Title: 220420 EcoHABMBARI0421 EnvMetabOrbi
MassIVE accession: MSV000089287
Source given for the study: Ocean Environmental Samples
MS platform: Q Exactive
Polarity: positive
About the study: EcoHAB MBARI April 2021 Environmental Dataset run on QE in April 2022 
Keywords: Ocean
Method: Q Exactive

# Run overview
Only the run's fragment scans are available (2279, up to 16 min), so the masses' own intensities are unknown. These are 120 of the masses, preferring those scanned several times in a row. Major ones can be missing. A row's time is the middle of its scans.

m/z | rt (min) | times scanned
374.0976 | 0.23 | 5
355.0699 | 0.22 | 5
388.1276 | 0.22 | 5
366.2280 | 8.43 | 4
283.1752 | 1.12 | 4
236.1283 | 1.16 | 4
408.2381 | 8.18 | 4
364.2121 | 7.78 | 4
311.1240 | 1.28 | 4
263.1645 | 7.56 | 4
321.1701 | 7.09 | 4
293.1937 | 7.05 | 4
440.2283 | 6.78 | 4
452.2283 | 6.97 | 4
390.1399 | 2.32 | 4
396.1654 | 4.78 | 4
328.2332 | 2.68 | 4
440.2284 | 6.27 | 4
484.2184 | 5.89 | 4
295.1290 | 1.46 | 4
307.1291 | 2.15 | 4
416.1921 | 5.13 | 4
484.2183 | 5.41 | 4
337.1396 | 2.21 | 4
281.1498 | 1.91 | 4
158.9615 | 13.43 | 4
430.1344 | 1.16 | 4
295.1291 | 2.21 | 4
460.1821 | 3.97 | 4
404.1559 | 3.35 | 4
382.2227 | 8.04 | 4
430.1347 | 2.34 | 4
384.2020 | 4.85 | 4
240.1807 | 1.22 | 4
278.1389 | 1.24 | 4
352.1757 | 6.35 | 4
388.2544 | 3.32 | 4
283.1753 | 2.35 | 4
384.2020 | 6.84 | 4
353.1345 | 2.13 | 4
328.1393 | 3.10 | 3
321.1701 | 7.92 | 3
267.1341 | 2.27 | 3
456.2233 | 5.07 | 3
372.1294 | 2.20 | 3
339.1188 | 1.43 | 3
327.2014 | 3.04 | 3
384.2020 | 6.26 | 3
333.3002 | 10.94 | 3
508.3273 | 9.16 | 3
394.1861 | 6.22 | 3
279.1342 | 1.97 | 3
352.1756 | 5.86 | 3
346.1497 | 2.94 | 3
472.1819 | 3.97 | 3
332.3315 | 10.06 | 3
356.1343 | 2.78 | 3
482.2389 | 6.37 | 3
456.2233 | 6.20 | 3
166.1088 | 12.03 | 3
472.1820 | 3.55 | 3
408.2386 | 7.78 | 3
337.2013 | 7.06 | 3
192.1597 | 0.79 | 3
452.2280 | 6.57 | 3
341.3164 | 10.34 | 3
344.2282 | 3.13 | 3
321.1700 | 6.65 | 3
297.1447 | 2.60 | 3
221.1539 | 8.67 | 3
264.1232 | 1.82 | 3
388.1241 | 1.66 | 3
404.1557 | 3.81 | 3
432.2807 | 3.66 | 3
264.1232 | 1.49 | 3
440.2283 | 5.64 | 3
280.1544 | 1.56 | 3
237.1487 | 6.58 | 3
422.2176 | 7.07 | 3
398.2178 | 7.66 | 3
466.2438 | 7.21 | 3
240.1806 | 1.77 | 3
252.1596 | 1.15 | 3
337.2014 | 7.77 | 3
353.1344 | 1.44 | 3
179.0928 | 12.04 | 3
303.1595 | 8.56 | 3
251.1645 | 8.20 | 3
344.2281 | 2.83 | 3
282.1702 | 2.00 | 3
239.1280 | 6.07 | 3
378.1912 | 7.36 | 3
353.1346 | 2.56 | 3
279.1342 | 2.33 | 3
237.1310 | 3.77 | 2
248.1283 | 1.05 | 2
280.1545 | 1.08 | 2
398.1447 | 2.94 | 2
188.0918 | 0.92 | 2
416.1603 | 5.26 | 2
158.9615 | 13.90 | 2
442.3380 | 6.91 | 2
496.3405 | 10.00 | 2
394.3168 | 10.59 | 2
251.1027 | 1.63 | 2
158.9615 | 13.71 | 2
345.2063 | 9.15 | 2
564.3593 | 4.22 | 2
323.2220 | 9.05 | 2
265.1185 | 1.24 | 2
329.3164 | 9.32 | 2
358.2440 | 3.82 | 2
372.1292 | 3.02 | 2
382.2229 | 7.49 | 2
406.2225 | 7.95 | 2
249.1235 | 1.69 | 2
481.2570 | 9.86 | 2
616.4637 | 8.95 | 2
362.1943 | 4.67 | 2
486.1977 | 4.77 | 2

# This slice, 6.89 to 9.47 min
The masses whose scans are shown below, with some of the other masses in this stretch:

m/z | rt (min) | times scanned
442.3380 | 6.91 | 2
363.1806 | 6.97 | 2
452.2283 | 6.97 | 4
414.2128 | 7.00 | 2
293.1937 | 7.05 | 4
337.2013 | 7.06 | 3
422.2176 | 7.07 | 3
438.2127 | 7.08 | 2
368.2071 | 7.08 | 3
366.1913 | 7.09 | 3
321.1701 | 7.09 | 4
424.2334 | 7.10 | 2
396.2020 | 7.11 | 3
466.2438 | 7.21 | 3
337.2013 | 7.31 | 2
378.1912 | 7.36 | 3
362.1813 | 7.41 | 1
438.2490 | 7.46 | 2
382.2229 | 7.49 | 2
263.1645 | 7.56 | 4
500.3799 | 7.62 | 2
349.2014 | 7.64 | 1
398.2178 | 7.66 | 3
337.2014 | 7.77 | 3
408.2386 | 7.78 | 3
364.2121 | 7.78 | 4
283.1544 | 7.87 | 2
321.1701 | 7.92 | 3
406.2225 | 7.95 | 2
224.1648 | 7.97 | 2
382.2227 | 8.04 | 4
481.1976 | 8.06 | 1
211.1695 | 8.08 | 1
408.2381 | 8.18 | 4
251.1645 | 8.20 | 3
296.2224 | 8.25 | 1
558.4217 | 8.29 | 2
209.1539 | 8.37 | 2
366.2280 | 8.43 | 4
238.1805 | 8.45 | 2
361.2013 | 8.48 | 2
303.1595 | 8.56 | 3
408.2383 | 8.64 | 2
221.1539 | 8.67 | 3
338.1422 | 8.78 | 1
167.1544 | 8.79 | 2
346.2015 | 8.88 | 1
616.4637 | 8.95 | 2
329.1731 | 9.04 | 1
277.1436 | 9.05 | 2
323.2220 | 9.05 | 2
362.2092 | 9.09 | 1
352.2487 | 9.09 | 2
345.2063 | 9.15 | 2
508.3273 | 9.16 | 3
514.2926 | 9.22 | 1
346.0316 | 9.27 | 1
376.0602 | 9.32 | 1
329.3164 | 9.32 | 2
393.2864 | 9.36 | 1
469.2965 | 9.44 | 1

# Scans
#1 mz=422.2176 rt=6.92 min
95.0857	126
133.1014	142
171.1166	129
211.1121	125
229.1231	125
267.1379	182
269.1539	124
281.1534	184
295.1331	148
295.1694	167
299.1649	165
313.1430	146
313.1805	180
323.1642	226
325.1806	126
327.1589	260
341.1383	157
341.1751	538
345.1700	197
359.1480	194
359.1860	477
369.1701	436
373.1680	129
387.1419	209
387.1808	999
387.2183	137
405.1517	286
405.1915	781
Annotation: Ion C22H32NO7+, likely [M+NH4]+ of C22H28O7; structure open. Confidence 0.96.
Annotated peaks: 405.1915 = C22H29O7+ (loss of NH3); 387.1808 = C22H27O6+ (loss of H2O + NH3); 369.1701 = C22H25O5+ (loss of 2 H2O + NH3); 359.1860 = C21H27O5+ (loss of CH5NO2); 345.1700 = C20H25O5+ (loss of C2H7NO2); 341.1751 = C21H25O4+; 341.1383 = C20H21O5+; 327.1589 = C20H23O4+; 325.1806 = C21H25O3+; 323.1642 = C21H23O3+; 313.1805 = C20H25O3+; 313.1430 = C19H21O4+; 299.1649 = C19H23O3+; 295.1694 = C20H23O2+; 295.1331 = C19H19O3+; 281.1534 = C19H21O2+; 269.1539 = C18H21O2+; 229.1231 = C15H17O2+; 211.1121 = C15H15O+; 171.1166 = C13H15+; 133.1014 = C10H13+; 95.0857 = C7H11+

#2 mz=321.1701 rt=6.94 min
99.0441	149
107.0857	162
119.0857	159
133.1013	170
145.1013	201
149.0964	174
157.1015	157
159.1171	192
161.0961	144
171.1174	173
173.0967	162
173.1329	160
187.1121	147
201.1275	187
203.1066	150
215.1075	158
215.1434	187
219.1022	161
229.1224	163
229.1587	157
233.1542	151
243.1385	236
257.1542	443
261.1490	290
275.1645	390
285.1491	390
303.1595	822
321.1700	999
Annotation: Composition C18H25O5+; not identified further. Confidence 1.00.
Annotated peaks: 321.1700 = C18H25O5+ (precursor); 303.1595 = C18H23O4+ (loss of H2O); 285.1491 = C18H21O3+ (loss of 2 H2O); 275.1645 = C17H23O3+ (loss of CH2O2); 261.1490 = C16H21O3+ (loss of C2H4O2); 257.1542 = C17H21O2+ (loss of CH2O2 + H2O); 243.1385 = C16H19O2+ (loss of C2H6O3); 233.1542 = C15H21O2+ (loss of C3H4O3); 229.1587 = C16H21O+ (loss of C2H4O4); 229.1224 = C15H17O2+ (loss of C3H8O3); 219.1022 = C13H15O3+; 215.1434 = C15H19O+; 215.1075 = C14H15O2+; 203.1066 = C13H15O2+; 201.1275 = C14H17O+; 187.1121 = C13H15O+; 173.1329 = C13H17+; 173.0967 = C12H13O+; 171.1174 = C13H15+; 161.0961 = C11H13O+; 159.1171 = C12H15+; 157.1015 = C12H13+; 149.0964 = C10H13O+; 145.1013 = C11H13+; 133.1013 = C10H13+; 119.0857 = C9H11+; 107.0857 = C8H11+; 99.0441 = C5H7O2+

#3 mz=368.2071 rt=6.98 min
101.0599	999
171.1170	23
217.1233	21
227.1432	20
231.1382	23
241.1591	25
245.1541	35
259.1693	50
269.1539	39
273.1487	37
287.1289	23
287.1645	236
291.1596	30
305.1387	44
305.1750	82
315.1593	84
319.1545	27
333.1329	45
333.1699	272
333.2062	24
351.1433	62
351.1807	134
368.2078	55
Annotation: Ion C19H30NO6+, likely [M+NH4]+ of C19H26O6; structure open. Confidence 0.93.
Annotated peaks: 368.2078 = C19H30NO6+ (precursor); 351.1807 = C19H27O6+ (loss of NH3); 333.1699 = C19H25O5+ (loss of H2O + NH3); 315.1593 = C19H23O4+ (loss of 2 H2O + NH3); 305.1750 = C18H25O4+ (loss of CH5NO2); 305.1387 = C17H21O5+; 287.1645 = C18H23O3+; 259.1693 = C17H23O2+; 101.0599 = C5H9O2+

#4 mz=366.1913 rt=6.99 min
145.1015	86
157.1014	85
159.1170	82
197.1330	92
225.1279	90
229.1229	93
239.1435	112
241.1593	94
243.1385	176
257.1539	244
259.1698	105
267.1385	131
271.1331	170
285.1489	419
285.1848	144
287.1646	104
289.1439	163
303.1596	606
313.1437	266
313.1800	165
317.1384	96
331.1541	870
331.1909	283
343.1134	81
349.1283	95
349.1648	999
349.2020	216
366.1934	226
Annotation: Ion C19H28NO6+, likely [M+NH4]+ of C19H24O6; structure open. Confidence 0.99.
Annotated peaks: 366.1934 = C19H28NO6+ (precursor); 349.1648 = C19H25O6+ (loss of NH3); 331.1541 = C19H23O5+ (loss of H2O + NH3); 317.1384 = C18H21O5+; 313.1437 = C19H21O4+ (loss of 2 H2O + NH3); 303.1596 = C18H23O4+ (loss of CH5NO2); 289.1439 = C17H21O4+ (loss of C2H7NO2); 287.1646 = C18H23O3+ (loss of CH5NO3); 285.1489 = C18H21O3+; 271.1331 = C17H19O3+; 267.1385 = C18H19O2+; 259.1698 = C17H23O2+; 257.1539 = C17H21O2+; 243.1385 = C16H19O2+; 241.1593 = C17H21O+; 239.1435 = C17H19O+; 229.1229 = C15H17O2+; 225.1279 = C16H17O+; 197.1330 = C15H17+; 159.1170 = C12H15+; 157.1014 = C12H13+; 145.1015 = C11H13+

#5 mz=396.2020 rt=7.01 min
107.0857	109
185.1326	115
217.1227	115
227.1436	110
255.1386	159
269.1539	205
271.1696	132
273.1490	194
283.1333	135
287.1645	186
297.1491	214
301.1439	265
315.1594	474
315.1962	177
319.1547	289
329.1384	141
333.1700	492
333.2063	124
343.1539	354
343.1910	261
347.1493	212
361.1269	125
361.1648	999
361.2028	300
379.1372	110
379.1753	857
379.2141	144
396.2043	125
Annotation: Ion C20H30NO7+, likely [M+NH4]+ of C20H26O7; structure open. Confidence 0.96.
Annotated peaks: 396.2043 = C20H30NO7+ (precursor); 379.1753 = C20H27O7+ (loss of NH3); 361.1648 = C20H25O6+ (loss of H2O + NH3); 347.1493 = C19H23O6+; 343.1539 = C20H23O5+ (loss of 2 H2O + NH3); 333.1700 = C19H25O5+ (loss of CH5NO2); 329.1384 = C19H21O5+; 319.1547 = C18H23O5+ (loss of C2H7NO2); 315.1594 = C19H23O4+; 301.1439 = C18H21O4+; 297.1491 = C19H21O3+; 287.1645 = C18H23O3+; 283.1333 = C18H19O3+; 273.1490 = C17H21O3+; 271.1696 = C18H23O2+; 269.1539 = C18H21O2+; 255.1386 = C17H19O2+; 227.1436 = C16H19O+; 217.1227 = C14H17O2+; 185.1326 = C14H17+; 107.0857 = C8H11+

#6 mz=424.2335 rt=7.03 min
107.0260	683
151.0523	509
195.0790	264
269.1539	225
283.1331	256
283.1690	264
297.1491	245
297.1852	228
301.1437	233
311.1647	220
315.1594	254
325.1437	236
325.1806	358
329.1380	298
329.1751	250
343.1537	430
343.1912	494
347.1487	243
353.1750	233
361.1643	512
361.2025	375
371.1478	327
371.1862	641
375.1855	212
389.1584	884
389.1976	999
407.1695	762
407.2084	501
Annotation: Ion C22H34NO7+, likely [M+NH4]+ of C22H30O7; structure open. Confidence 0.96.
Annotated peaks: 389.1976 = C22H29O6+ (loss of H2O + NH3); 371.1862 = C22H27O5+ (loss of 2 H2O + NH3); 361.2025 = C21H29O5+ (loss of CH5NO2); 361.1643 = C20H25O6+; 353.1750 = C22H25O4+; 347.1487 = C19H23O6+; 343.1912 = C21H27O4+; 343.1537 = C20H23O5+; 329.1751 = C20H25O4+; 329.1380 = C19H21O5+; 325.1806 = C21H25O3+; 325.1437 = C20H21O4+; 315.1594 = C19H23O4+; 311.1647 = C20H23O3+; 297.1852 = C20H25O2+; 297.1491 = C19H21O3+; 283.1690 = C19H23O2+

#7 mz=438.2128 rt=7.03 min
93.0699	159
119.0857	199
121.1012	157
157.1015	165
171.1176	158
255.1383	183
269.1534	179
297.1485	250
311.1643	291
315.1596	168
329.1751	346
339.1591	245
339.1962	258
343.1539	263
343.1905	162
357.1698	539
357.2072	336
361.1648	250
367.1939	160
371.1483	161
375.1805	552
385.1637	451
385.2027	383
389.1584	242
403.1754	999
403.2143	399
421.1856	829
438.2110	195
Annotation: Ion C22H32NO8+, likely [M+NH4]+ of C22H28O8; structure open. Confidence 0.97.
Annotated peaks: 438.2110 = C22H32NO8+ (precursor); 421.1856 = C22H29O8+ (loss of NH3); 403.1754 = C22H27O7+ (loss of H2O + NH3); 375.1805 = C21H27O6+ (loss of CH5NO2); 361.1648 = C20H25O6+ (loss of C2H7NO2); 357.1698 = C21H25O5+; 343.1905 = C21H27O4+ (loss of CH5NO4); 343.1539 = C20H23O5+; 339.1591 = C21H23O4+; 329.1751 = C20H25O4+; 315.1596 = C19H23O4+; 311.1643 = C20H23O3+; 297.1485 = C19H21O3+; 269.1534 = C18H21O2+; 255.1383 = C17H19O2+; 171.1176 = C13H15+; 157.1015 = C12H13+; 121.1012 = C9H13+; 119.0857 = C9H11+; 93.0699 = C7H9+

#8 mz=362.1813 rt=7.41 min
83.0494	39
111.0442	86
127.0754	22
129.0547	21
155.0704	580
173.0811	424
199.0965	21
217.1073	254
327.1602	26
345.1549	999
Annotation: [M+NH4]+ of C16H24O8; best candidate, uncertain: 1,4,11,14-tetraoxacycloicosane-5,10,15,20-tetrone, O=C1CCCCC(=O)OCCOC(=O)CCCCC(=O)OCCO1. Confidence 0.54. Likely class: Carboxylic acids and derivatives.
Possible structures for C16H24O8 [M+NH4]+ (probability): 1,4,11,14-tetraoxacycloicosane-5,10,15,20-tetrone, O=C1CCCCC(=O)OCCOC(=O)CCCCC(=O)OCCO1 (0.54); 1,6,11,16-tetraoxacycloicosane-2,5,12,15-tetrone, O=C1CCC(=O)OCCCCOC(=O)CCC(=O)OCCCCO1 (0.03); something else (0.43)
Annotated peaks: 345.1549 = C16H25O8+ (loss of NH3); 217.1073 = C10H17O5+; 173.0811 = C8H13O4+; 155.0704 = C8H11O3+; 111.0442 = C6H7O2+

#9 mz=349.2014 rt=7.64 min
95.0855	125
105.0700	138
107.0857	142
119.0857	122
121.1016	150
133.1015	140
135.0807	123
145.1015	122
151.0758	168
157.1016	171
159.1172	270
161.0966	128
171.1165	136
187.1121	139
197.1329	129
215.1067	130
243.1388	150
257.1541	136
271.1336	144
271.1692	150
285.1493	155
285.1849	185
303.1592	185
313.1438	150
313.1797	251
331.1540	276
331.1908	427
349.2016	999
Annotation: Ion C20H29O5+, likely [M+H]+ of C20H28O5; structure open. Confidence 0.89.
Annotated peaks: 349.2016 = C20H29O5+ (precursor); 331.1908 = C20H27O4+ (loss of H2O); 313.1797 = C20H25O3+ (loss of 2 H2O); 303.1592 = C18H23O4+ (loss of C2H6O); 285.1849 = C19H25O2+ (loss of CH2O2 + H2O); 285.1493 = C18H21O3+; 271.1692 = C18H23O2+ (loss of C2H6O3); 271.1336 = C17H19O3+; 257.1541 = C17H21O2+ (loss of C3H8O3); 243.1388 = C16H19O2+; 215.1067 = C14H15O2+; 197.1329 = C15H17+; 187.1121 = C13H15O+; 171.1165 = C13H15+; 161.0966 = C11H13O+; 159.1172 = C12H15+; 157.1016 = C12H13+; 151.0758 = C9H11O2+; 145.1015 = C11H13+; 135.0807 = C9H11O+; 133.1015 = C10H13+; 121.1016 = C9H13+; 119.0857 = C9H11+; 107.0857 = C8H11+; 105.0700 = C8H9+; 95.0855 = C7H11+

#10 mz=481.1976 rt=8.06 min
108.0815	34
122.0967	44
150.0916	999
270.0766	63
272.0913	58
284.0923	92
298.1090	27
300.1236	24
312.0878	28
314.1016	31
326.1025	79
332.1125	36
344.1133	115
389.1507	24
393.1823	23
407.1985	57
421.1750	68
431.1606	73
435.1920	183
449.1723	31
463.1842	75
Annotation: Ion C26H29N2O7+, likely [M+H]+ of C26H28N2O7; structure open. Confidence 0.87.
Annotated peaks: 435.1920 = C25H27N2O5+ (loss of CH2O2); 431.1606 = C25H23N2O5+; 344.1133 = C18H18NO6+; 326.1025 = C18H16NO5+; 284.0923 = C16H14NO4+; 272.0913 = C15H14NO4+; 270.0766 = C15H12NO4+; 150.0916 = C9H12NO+; 122.0967 = C8H12N+

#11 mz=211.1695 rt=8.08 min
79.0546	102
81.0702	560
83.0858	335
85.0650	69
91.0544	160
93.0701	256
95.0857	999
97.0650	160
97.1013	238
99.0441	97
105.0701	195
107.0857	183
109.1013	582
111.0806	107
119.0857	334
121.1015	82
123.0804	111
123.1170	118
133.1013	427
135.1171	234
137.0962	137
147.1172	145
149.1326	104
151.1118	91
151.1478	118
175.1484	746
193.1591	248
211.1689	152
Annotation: Probably FA 13:1;O, C13H24O3, as [M+H-H2O]+. Confidence 0.72.
Annotated peaks: 211.1689 = C13H23O2+ (precursor); 193.1591 = C13H21O+ (loss of H2O); 175.1484 = C13H19+ (loss of 2 H2O); 151.1478 = C11H19+ (loss of C2H4O2); 151.1118 = C10H15O+ (loss of C3H8O); 149.1326 = C11H17+ (loss of C2H6O2); 147.1172 = C11H15+; 137.0962 = C9H13O+ (loss of C4H10O); 135.1171 = C10H15+ (loss of C3H8O2); 133.1013 = C10H13+; 123.1170 = C9H15+ (loss of C4H8O2); 123.0804 = C8H11O+ (loss of C5H12O); 121.1015 = C9H13+ (loss of C4H10O2); 111.0806 = C7H11O+; 109.1013 = C8H13+; 107.0857 = C8H11+; 105.0701 = C8H9+; 99.0441 = C5H7O2+; 97.1013 = C7H13+; 97.0650 = C6H9O+; 95.0857 = C7H11+; 93.0701 = C7H9+; 91.0544 = C7H7+; 85.0650 = C5H9O+; 83.0858 = C6H11+; 81.0702 = C6H9+; 79.0546 = C6H7+

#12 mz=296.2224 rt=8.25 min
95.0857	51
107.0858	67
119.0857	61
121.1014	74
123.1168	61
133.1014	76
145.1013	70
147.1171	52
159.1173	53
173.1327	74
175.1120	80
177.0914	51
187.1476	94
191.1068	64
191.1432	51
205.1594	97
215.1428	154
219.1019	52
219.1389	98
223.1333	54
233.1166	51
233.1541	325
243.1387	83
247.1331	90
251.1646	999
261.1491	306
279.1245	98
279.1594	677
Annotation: Ion C17H30NO3+, likely [M+NH4]+ of C17H26O3; structure open. Confidence 0.81.
Annotated peaks: 251.1646 = C15H23O3+ (loss of C2H7N); 233.1541 = C15H21O2+; 223.1333 = C13H19O3+ (loss of C4H11N); 219.1389 = C14H19O2+; 215.1428 = C15H19O+; 205.1594 = C14H21O+ (loss of C3H9NO2); 191.1432 = C13H19O+; 187.1476 = C14H19+; 159.1173 = C12H15+; 147.1171 = C11H15+; 145.1013 = C11H13+; 133.1014 = C10H13+; 123.1168 = C9H15+; 121.1014 = C9H13+; 119.0857 = C9H11+; 107.0858 = C8H11+; 95.0857 = C7H11+

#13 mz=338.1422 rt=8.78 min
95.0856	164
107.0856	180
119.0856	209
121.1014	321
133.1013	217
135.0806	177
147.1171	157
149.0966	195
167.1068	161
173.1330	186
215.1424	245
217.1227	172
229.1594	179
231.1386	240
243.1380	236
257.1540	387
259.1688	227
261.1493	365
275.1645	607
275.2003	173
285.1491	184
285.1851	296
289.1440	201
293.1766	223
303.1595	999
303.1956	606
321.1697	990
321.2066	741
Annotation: Small ions: 173.1330 C13H17+, 149.0966 C10H13O+, 147.1171 C11H15+, 135.0806 C9H11O+, 133.1013 C10H13+, 121.1014 C9H13+, 119.0856 C9H11+, 107.0856 C8H11+, 95.0856 C7H11+.

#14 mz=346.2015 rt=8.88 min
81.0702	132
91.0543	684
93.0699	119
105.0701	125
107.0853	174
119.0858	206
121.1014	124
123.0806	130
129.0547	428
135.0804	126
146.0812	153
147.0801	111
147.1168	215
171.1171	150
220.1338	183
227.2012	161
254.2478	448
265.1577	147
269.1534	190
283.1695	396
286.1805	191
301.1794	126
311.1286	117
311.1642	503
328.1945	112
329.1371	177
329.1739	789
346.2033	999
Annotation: Composition C20H28NO4+; not identified further. Confidence 1.00.
Annotated peaks: 346.2033 = C20H28NO4+ (precursor); 311.1642 = C20H23O3+ (loss of H2O + NH3); 301.1794 = C19H25O3+ (loss of CH3NO); 286.1805 = C18H24NO2+ (loss of C2H4O2); 283.1695 = C19H23O2+ (loss of CH5NO2); 269.1534 = C18H21O2+ (loss of C2H7NO2); 220.1338 = C13H18NO2+; 171.1171 = C13H15+; 147.1168 = C11H15+; 147.0801 = C10H11O+; 146.0812 = C6H12NO3+; 135.0804 = C9H11O+; 129.0547 = C6H9O3+; 123.0806 = C8H11O+; 121.1014 = C9H13+; 119.0858 = C9H11+; 107.0853 = C8H11+; 105.0701 = C8H9+; 93.0699 = C7H9+; 91.0543 = C7H7+; 81.0702 = C6H9+

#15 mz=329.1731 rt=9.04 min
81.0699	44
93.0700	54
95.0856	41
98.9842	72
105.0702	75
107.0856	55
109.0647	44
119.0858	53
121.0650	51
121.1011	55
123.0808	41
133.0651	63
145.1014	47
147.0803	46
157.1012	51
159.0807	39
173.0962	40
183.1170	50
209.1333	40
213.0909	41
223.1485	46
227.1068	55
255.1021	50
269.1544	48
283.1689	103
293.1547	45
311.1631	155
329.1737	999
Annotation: Losses from the precursor: H2O to 311.1631, CH2O2 to 283.1689. Small ions: 157.1012 C12H13+, 147.0803 C10H11O+, 145.1014 C11H13+, 123.0808 C8H11O+, 121.1011 C9H13+, 121.0650 C8H9O+, 119.0858 C9H11+, 109.0647 C7H9O+, 107.0856 C8H11+, 105.0702 C8H9+, 95.0856 C7H11+, 93.0700 C7H9+, 81.0699 C6H9+.

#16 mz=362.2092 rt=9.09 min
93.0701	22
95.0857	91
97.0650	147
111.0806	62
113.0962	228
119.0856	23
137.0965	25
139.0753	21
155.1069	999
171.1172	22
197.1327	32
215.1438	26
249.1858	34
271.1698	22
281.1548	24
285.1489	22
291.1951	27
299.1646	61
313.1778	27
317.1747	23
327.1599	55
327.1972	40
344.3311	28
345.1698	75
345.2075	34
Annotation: Tentative formulas, best first: C17H33NO5P+ 0.52. Top candidate: [M+H]+ of C17H32NO5P. Assuming C17H33NO5P+: fragment formulas: 155.1069 C9H15O2+, 113.0962 C7H13O+, 111.0806 C7H11O+, 97.0650 C6H9O+, 95.0857 C7H11+.

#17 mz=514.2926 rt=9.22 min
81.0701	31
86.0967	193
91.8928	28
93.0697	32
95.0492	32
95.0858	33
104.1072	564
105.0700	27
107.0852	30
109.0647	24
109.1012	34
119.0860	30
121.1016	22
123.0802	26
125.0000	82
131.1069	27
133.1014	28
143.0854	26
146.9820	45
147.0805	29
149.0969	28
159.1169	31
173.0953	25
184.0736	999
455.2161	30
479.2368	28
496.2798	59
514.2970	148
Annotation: Probably LPC 18:5, C26H44NO7P, as [M+H]+. Confidence 0.71.
Annotated peaks: 514.2970 = C26H45NO7P+ (precursor); 184.0736 = C5H15NO4P+; 125.0000 = C2H6O4P+; 104.1072 = C5H14NO+; 86.0967 = C5H12N+

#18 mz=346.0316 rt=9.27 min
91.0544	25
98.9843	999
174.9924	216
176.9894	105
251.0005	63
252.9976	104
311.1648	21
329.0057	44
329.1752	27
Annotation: Tentative composition C9H22Cl3NO4P+. The selected precursor is its M+2 isotope peak. Confidence 0.70.

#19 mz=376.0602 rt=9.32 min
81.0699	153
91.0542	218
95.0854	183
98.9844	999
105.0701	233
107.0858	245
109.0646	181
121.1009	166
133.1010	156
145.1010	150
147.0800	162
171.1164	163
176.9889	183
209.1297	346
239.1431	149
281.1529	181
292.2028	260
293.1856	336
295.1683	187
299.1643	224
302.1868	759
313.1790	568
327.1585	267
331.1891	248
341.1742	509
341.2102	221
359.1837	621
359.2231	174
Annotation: Small ions: 145.1010 C11H13+, 133.1010 C10H13+, 121.1009 C9H13+, 109.0646 C7H9O+, 107.0858 C8H11+, 105.0701 C8H9+, 95.0854 C7H11+, 91.0542 C7H7+, 81.0699 C6H9+. Often a marker: 91.0542 (benzyl or tropylium); isomers are possible.

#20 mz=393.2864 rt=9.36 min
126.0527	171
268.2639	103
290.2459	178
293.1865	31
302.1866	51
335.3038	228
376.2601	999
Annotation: Tentative formulas, best first: C21H37N4O3+ 0.92. Top candidate: [M+H]+ of C21H36N4O3. Assuming C21H37N4O3+: fragment formulas: 376.2601 C21H34N3O3+, 268.2639 C17H34NO+. Losses from the precursor: NH3 to 376.2601.

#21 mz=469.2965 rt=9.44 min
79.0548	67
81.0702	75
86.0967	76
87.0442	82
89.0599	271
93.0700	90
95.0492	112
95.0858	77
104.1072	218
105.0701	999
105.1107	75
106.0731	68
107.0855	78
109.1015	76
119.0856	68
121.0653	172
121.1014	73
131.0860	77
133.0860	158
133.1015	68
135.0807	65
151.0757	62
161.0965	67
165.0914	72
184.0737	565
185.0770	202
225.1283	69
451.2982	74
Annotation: Small ions: 165.0914 C10H13O2+, 151.0757 C9H11O2+, 135.0807 C9H11O+, 133.1015 C10H13+, 133.0860 C6H13O3+, 131.0860 C10H11+, 121.1014 C9H13+, 121.0653 C8H9O+, 119.0856 C9H11+, 109.1015 C8H13+, 107.0855 C8H11+, 105.0701 C8H9+, 104.1072 C5H14NO+, 95.0858 C7H11+, 95.0492 C6H7O+, 93.0700 C7H9+, 89.0599 C4H9O2+, 87.0442 C4H7O2+, 86.0967 C5H12N+, 81.0702 C6H9+, 79.0548 C6H7+. Often a marker: 133.0860 (polyethylene glycol unit), 104.1072 (choline), 89.0599 (polyethylene glycol unit); isomers are possible.

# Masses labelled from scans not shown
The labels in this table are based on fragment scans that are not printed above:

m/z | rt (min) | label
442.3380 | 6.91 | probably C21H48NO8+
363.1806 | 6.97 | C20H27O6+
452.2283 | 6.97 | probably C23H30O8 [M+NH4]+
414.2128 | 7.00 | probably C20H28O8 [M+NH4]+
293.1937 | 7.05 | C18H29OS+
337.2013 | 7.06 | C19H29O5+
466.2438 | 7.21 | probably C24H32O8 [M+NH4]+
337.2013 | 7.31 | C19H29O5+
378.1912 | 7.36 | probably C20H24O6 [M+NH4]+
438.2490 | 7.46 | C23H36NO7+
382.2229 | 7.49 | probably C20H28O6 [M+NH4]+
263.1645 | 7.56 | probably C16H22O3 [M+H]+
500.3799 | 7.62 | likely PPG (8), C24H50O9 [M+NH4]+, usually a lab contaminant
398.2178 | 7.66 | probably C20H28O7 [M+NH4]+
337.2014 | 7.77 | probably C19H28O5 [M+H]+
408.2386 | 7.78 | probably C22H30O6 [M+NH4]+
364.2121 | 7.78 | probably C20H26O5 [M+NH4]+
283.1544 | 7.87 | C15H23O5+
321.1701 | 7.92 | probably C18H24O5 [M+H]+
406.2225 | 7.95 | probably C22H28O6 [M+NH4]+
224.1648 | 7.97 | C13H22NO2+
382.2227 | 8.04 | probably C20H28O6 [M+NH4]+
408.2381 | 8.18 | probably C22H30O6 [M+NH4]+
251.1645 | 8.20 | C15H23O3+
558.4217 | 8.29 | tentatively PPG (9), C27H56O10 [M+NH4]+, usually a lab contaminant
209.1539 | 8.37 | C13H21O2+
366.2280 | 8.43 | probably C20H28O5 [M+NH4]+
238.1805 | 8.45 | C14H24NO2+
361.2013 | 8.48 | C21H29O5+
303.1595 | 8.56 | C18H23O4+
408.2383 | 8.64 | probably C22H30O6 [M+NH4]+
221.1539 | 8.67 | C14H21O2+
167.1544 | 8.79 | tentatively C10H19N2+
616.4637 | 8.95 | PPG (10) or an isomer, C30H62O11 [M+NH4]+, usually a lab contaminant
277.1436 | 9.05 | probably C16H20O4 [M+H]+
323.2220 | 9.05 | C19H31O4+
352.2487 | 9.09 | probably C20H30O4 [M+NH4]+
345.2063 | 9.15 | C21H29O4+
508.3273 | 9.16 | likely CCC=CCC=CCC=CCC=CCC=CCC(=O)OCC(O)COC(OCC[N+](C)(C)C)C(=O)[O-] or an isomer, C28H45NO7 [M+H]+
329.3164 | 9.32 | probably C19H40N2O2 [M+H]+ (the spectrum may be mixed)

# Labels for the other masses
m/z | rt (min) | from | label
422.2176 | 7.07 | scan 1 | probably C22H28O7 [M+NH4]+
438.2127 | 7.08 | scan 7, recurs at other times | probably C22H28O8 [M+NH4]+ (perhaps background, or a peak's tail)
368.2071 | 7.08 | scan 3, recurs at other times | probably C19H26O6 [M+NH4]+ (perhaps background, or a peak's tail)
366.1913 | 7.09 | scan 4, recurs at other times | probably C19H24O6 [M+NH4]+ (perhaps background, or a peak's tail)
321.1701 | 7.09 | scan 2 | C18H25O5+
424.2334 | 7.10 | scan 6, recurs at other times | probably C22H30O7 [M+NH4]+ (perhaps background, or a peak's tail)
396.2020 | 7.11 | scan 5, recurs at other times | probably C20H26O7 [M+NH4]+ (perhaps background, or a peak's tail)
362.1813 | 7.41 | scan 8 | tentatively 1,4,11,14-tetraoxacycloicosane-5,10,15,20-tetrone, C16H24O8 [M+NH4]+, usually a lab contaminant
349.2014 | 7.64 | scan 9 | probably C20H28O5 [M+H]+
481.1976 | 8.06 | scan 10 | probably C26H28N2O7 [M+H]+
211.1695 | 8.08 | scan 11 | likely FA 13:1;O, C13H24O3 [M+H-H2O]+
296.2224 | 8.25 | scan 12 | probably C17H26O3 [M+NH4]+
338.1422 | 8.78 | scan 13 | unlabelled
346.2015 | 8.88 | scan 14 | C20H28NO4+
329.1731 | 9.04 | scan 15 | unlabelled
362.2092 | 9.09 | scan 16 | unlabelled
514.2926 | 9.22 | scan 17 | likely LPC 18:5, C26H44NO7P [M+H]+
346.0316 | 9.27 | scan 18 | perhaps an isotope peak of C9H22Cl3NO4P+
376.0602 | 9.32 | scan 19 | unlabelled
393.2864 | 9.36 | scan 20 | unlabelled
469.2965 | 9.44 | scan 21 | unlabelled